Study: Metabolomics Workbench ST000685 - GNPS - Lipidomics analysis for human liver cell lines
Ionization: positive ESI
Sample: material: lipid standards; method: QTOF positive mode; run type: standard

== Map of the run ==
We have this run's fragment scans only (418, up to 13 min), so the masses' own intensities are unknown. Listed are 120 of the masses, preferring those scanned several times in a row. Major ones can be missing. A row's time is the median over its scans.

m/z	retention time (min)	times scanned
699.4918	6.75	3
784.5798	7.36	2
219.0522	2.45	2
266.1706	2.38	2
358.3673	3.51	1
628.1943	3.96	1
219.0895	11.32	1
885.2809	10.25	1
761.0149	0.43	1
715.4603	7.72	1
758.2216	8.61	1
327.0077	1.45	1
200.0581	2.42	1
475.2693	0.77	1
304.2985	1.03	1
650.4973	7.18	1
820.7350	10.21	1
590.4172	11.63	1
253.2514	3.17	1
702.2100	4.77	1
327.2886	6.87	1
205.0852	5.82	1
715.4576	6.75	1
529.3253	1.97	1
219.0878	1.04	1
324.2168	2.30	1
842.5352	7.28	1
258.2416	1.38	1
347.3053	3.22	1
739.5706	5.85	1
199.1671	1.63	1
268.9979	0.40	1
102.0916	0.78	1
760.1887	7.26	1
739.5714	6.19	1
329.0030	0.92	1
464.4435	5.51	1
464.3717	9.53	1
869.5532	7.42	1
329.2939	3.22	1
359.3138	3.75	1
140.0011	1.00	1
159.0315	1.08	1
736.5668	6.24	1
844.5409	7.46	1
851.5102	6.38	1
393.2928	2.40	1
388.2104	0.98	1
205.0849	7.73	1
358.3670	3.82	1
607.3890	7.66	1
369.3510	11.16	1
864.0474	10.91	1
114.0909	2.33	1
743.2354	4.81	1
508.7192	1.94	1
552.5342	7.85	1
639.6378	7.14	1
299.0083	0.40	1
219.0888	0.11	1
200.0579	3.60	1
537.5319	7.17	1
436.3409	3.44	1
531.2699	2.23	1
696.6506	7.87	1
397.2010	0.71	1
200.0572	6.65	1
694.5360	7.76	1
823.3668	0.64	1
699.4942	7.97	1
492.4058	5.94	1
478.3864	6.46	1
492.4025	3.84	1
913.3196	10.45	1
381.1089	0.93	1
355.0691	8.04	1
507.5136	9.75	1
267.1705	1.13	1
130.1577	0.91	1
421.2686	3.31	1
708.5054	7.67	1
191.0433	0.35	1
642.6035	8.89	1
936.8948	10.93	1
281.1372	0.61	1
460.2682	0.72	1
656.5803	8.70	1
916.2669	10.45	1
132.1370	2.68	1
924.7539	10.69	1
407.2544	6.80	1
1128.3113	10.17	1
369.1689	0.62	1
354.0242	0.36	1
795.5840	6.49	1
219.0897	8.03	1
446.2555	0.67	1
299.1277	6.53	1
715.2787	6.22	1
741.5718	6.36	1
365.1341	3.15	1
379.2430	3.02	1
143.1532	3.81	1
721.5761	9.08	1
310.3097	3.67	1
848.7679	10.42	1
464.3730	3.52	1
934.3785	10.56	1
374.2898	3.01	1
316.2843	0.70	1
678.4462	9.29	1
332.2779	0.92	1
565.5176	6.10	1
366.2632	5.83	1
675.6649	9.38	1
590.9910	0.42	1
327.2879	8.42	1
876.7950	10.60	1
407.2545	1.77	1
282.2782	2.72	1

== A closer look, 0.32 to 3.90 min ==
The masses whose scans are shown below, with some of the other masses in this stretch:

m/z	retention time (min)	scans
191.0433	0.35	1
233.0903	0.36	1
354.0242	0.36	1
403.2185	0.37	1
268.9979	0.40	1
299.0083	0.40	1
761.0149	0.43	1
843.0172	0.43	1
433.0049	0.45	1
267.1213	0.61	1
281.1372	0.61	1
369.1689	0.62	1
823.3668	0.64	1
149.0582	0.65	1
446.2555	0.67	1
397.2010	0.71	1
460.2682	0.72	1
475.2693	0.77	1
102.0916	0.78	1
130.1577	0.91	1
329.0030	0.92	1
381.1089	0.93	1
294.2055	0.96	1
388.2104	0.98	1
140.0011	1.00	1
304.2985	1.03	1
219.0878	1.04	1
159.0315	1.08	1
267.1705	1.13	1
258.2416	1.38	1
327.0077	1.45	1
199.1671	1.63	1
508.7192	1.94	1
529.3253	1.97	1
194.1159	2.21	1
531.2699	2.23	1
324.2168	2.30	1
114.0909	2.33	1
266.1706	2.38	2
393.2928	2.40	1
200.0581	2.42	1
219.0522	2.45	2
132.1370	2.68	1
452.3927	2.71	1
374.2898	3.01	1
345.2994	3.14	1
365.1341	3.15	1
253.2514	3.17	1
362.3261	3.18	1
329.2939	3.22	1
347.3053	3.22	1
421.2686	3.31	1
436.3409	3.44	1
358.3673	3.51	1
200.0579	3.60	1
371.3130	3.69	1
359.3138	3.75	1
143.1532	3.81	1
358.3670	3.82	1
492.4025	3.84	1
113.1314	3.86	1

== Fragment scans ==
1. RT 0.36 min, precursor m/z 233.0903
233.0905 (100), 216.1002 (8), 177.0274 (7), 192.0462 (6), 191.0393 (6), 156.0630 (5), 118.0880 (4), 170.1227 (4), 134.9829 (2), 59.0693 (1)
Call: Ion formula probably C8H19NaO4P+.

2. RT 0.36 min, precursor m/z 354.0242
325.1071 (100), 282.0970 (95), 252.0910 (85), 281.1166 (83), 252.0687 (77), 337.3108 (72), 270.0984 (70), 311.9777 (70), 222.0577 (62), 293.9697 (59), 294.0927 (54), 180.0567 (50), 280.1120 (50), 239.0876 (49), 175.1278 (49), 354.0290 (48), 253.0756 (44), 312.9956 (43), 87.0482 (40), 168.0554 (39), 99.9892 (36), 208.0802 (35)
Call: Neutral losses: C3H6 to 311.9777.

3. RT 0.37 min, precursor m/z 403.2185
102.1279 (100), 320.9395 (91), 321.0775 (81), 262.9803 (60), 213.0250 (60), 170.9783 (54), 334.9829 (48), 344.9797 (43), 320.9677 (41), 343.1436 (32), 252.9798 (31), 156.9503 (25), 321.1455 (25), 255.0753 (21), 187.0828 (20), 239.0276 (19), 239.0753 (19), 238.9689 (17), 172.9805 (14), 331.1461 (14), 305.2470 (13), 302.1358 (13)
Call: Small ions: 102.1279 C6H16N+.

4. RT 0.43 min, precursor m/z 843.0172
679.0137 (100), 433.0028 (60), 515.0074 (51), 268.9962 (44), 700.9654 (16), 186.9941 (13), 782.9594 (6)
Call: Likely salt cluster ion: C20H30O20Na11+. (p = 0.83)

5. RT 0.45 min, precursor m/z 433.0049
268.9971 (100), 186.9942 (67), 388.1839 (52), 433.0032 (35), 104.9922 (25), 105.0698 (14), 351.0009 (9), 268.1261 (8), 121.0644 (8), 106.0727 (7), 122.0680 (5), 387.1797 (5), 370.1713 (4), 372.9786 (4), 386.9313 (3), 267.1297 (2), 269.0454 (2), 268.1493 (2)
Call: Likely salt cluster ion: C10H15O10Na6+. (p = 0.83)

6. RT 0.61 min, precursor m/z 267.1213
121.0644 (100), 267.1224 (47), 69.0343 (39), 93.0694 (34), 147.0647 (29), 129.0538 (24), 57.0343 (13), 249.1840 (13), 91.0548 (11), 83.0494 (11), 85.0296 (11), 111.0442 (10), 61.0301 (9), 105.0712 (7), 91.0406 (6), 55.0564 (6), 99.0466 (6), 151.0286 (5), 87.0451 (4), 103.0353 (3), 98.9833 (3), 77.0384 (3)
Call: Composition C14H19O5+; not identified further. (p = 1.00).
Annotated peaks:
  57.0343 C3H5O+
  83.0494 C5H7O+ (C9H12O4 lost)
  91.0548 C7H7+ (C7H12O5 lost)
  93.0694 C7H9+ (C7H10O5 lost)
  111.0442 C6H7O2+ (C8H12O3 lost)
  121.0644 C8H9O+ (C6H10O4 lost)
  129.0538 C6H9O3+ (C8H10O2 lost)
  147.0647 C6H11O4+ (C8H8O lost)
  267.1224 precursor
Chance of each structure for C14H20O6 [M+H-H2O]+:
  Cc1ccc(C2OC(CO)C(O)C(C(O)CO)O2)cc1, p=6%
  Cc1ccc(C2OCC(O)C(C(O)C(O)CO)O2)cc1, p=6%
  not listed, p=88%

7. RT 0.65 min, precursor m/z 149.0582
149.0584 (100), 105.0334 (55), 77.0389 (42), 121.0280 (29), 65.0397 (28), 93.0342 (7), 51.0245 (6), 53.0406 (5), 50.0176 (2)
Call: Composition C9H9O2+; not identified further. (p = 1.00).
Annotated peaks:
  77.0389 C6H5+ (C3H4O2 lost)
  93.0342 C6H5O+ (C3H4O lost)
  105.0334 C7H5O+ (C2H4O lost)
  121.0280 C7H5O2+ (C2H4 lost)
  149.0584 precursor
Chance of each structure:
  2-Hydroxyethyl benzoate, O=C(OCCO)c1ccccc1 as [M+H-H2O]+, p=39%
  2-phenyl-1,3-dioxolan-2-ol, OC1(c2ccccc2)OCCO1 as [M+H-H2O]+, p=6%
  Vinyl benzoate, C=COC(=O)c1ccccc1 as [M+H]+, p=6%
  Cinnamic acid, O=C(O)C=Cc1ccccc1 as [M+H]+, p=4%
  not listed, p=45%

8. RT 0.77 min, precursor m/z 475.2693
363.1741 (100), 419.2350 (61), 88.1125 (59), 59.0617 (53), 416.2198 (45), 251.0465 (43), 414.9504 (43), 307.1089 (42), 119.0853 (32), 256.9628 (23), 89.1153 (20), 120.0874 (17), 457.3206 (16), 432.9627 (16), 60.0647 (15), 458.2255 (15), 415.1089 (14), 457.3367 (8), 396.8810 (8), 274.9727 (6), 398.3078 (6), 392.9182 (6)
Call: Small ions: 119.0853 C9H11+, 88.1125 C5H14N+.

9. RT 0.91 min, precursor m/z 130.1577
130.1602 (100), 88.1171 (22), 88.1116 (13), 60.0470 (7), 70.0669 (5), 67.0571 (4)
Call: Neutral losses: C3H6 to 88.1116. Small ions: 88.1116 C5H14N+.

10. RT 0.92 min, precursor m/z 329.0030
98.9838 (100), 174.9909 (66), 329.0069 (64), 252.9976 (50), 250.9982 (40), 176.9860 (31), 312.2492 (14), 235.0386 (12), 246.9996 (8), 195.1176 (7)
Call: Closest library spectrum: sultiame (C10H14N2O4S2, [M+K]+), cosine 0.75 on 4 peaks; too weak to name it.

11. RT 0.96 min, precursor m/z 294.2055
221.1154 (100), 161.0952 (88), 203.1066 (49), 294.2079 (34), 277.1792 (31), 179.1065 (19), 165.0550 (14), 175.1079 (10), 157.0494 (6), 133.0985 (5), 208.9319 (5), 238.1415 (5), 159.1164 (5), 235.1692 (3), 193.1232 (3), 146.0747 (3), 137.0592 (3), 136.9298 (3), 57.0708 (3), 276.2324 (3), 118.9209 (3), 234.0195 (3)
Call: Composition C17H28NO3+; not identified further. (p = 1.00).
Annotated peaks:
  159.1164 C12H15+ (C5H13NO3 lost)
  161.0952 C11H13O+ (C6H15NO2 lost)
  165.0550 C9H9O3+ (C8H19N lost)
  179.1065 C11H15O2+ (C6H13NO lost)
  221.1154 C13H17O3+ (C4H11N lost)
  238.1415 C13H20NO3+ (C4H8 lost)
  277.1792 C17H25O3+ (NH3 lost)
  294.2079 precursor

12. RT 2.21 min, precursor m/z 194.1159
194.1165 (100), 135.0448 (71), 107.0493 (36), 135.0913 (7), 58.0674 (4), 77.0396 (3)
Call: Small ions: 135.0913 C8H11N2+, 107.0493 C7H7O+.

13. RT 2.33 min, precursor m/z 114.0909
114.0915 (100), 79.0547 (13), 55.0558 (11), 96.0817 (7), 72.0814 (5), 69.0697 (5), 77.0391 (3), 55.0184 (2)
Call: Tentatively Caprolactam, OC1=NCCCCC1 (C6H11NO, [M+H]+). (p = 0.69).
Annotated peaks:
  55.0184 C3H3O+ (C3H9N lost)
  69.0697 C5H9+ (CH3NO lost)
  72.0814 C4H10N+ (C2H2O lost)
  79.0547 C6H7+ (H2O + NH3 lost)
  114.0915 precursor
Chance of each structure for C6H11NO [M+H]+:
  Caprolactam, OC1=NCCCCC1, p=69%
  Cyclohexanone oxime, ON=C1CCCCC1, p=7%
  not listed, p=24%

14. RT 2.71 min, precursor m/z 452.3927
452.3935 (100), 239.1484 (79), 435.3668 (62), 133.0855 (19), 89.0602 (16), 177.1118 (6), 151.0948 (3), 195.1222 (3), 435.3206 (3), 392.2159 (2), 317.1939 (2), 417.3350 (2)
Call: Likely formula C24H50O6 ([M+NH4]+, ion C24H54NO6+). (p = 0.98). Likely class: Organooxygen compounds.
Annotated peaks:
  239.1484 C10H23O6+
  435.3668 C24H51O6+ (NH3 lost)
  452.3935 precursor
Chance of each structure for C24H50O6 [M+NH4]+:
  CCCCCCCCCCCCCCOCCOCCOCCOCCOCCO, p=43%
  CCCCCCCCCCCCC(C)OCCOCCOCCOCCOCCO (in silico), p=5%
  not listed, p=52%

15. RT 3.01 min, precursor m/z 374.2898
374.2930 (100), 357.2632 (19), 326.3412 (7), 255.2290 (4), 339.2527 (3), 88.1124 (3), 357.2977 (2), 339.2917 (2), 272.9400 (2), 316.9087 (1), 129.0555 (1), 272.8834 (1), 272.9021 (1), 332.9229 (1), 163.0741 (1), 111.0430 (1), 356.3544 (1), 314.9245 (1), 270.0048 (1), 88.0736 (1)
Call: Neutral losses: NH3 to 357.2632, H2O + NH3 to 339.2527. Small ions: 88.1124 C5H14N+.

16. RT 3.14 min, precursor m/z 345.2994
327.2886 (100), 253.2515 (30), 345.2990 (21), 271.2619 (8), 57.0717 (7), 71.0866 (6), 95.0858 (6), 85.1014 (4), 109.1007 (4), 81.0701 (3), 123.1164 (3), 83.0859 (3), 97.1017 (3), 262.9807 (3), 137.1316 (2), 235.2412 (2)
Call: Composition C20H41O4+; not identified further. (p = 1.00). Likely class: Glycerolipids.
Annotated peaks:
  85.1014 C6H13+
  95.0858 C7H11+
  253.2515 C17H33O+ (C3H8O3 lost)
  271.2619 C17H35O2+ (C3H6O2 lost)
  327.2886 C20H39O3+ (H2O lost)
  345.2990 precursor

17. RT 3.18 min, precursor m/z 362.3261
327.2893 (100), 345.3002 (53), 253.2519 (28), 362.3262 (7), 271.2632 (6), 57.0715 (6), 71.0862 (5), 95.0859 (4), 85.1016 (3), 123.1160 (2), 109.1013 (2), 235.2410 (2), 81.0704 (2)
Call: Likely the lipid MG 17:0 (C20H40O4, [M+NH4]+). (p = 0.83).
Annotated peaks:
  71.0862 C5H11+
  253.2519 C17H33O+
  271.2632 C17H35O2+ (C3H9NO2 lost)
  327.2893 C20H39O3+ (H2O + NH3 lost)
  345.3002 C20H41O4+ (NH3 lost)
  362.3262 precursor

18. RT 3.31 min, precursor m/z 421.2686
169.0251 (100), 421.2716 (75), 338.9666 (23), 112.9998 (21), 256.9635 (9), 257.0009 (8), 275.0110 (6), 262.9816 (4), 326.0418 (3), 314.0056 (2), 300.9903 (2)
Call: Ranked ion formulas (unconfirmed): C21H42O6P+, score 0.10.

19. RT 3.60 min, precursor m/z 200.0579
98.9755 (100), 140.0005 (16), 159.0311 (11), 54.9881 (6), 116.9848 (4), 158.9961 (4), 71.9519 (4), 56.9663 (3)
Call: Likely calcium adduct ion: CaC7H14NO3+. (p = 0.58)

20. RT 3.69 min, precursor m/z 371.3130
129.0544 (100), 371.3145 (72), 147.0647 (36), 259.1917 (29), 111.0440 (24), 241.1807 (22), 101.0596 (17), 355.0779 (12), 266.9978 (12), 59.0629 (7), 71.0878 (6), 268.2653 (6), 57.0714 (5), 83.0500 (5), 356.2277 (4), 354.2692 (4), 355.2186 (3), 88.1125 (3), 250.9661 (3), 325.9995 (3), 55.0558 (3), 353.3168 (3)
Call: Tentatively Di(2-ethylhexyl) adipate, CCCCC(CC)COC(=O)CCCCC(=O)OCC(CC)CCCC (C22H42O4, [M+H]+). (p = 0.64). Likely class: Fatty Acyls. A better scan would help confirm this.
Annotated peaks:
  101.0596 C5H9O2+
  111.0440 C6H7O2+
  129.0544 C6H9O3+
  147.0647 C6H11O4+
  371.3145 precursor
Chance of each structure for C22H42O4 [M+H]+:
  Di(2-ethylhexyl) adipate, CCCCC(CC)COC(=O)CCCCC(=O)OCC(CC)CCCC, p=64%
  Dioctyl adipate, CCCCCCCCOC(=O)CCCCC(=O)OCCCCCCCC, p=9%
  not listed, p=27%

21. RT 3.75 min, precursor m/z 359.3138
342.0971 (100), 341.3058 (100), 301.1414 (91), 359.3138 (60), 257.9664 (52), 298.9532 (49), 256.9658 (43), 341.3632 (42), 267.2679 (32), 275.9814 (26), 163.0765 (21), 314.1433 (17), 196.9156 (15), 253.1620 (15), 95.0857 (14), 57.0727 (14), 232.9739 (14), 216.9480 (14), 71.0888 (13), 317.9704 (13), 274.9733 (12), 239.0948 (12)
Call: Ion formula probably C21H43O4+.

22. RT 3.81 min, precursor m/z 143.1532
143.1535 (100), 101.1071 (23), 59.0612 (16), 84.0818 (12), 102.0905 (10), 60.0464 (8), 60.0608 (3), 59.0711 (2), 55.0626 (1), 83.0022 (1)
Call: Likely formula C8H18N2 ([M+H]+, ion C8H19N2+). (p = 0.87).
Annotated peaks:
  59.0612 C2H7N2+ (C6H12 lost)
  101.1071 C5H13N2+ (C3H6 lost)
  143.1535 precursor
Chance of each structure for C8H18N2 [M+H]+:
  N,N'-di(propan-2-yl)ethene-1,2-diamine, CC(C)NC=CNC(C)C, p=6%
  N,N'-di(propan-2-yl)ethanimidamide, CC(=NC(C)C)NC(C)C, p=6%
  not listed, p=88%

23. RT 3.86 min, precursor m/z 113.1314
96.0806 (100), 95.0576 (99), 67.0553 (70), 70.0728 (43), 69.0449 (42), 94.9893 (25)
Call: Unknown.

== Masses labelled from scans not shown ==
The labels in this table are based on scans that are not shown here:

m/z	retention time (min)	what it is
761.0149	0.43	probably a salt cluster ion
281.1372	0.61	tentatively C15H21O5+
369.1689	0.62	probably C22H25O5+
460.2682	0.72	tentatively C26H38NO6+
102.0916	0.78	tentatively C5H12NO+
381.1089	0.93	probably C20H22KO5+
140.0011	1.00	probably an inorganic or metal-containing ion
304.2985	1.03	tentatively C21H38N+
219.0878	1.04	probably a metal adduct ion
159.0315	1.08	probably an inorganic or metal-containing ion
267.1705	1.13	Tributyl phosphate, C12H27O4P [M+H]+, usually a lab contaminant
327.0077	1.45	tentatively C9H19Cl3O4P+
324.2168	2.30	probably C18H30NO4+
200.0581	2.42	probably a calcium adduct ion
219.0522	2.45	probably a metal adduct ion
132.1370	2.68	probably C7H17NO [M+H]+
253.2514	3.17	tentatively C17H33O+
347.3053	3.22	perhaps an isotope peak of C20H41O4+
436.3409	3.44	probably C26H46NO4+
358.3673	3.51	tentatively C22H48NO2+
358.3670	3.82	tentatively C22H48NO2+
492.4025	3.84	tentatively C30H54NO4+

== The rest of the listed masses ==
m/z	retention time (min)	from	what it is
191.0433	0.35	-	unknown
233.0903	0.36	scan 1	tentatively C8H19NaO4P+
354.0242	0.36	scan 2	unknown
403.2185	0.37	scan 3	unknown
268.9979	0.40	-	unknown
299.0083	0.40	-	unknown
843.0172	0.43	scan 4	probably a salt cluster ion
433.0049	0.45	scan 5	probably a salt cluster ion
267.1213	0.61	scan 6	C14H19O5+
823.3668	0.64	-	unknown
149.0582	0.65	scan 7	C9H9O2+
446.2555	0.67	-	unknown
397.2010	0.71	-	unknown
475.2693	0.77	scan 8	unknown
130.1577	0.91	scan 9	unknown
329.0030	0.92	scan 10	unknown
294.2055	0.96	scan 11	C17H28NO3+
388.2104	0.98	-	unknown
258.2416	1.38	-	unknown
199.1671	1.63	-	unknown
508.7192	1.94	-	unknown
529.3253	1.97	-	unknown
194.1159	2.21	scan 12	unknown
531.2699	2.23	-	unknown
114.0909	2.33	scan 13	tentatively Caprolactam, C6H11NO [M+H]+, usually a lab contaminant
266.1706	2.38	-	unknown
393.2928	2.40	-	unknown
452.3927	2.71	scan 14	probably C24H50O6 [M+NH4]+
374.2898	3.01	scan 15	unknown
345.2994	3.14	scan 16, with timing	probably [M+H]+ of the molecule that gives 362.3261 (likely MG 17:0)
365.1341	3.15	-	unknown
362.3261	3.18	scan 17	likely MG 17:0, C20H40O4 [M+NH4]+
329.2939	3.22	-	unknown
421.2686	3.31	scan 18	unknown
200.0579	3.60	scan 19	probably a calcium adduct ion
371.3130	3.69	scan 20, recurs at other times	tentatively Di(2-ethylhexyl) adipate, C22H42O4 [M+H]+, usually a lab contaminant (perhaps background, or a peak's tail)
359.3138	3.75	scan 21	tentatively C21H43O4+
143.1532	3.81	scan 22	probably C8H18N2 [M+H]+
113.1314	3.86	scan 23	unknown

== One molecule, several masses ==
- At 3.18 min, 2 masses probably come from one molecule, likely MG 17:0 (C20H40O4): 362.3261 [M+NH4]+ and 345.2994 [M+H]+.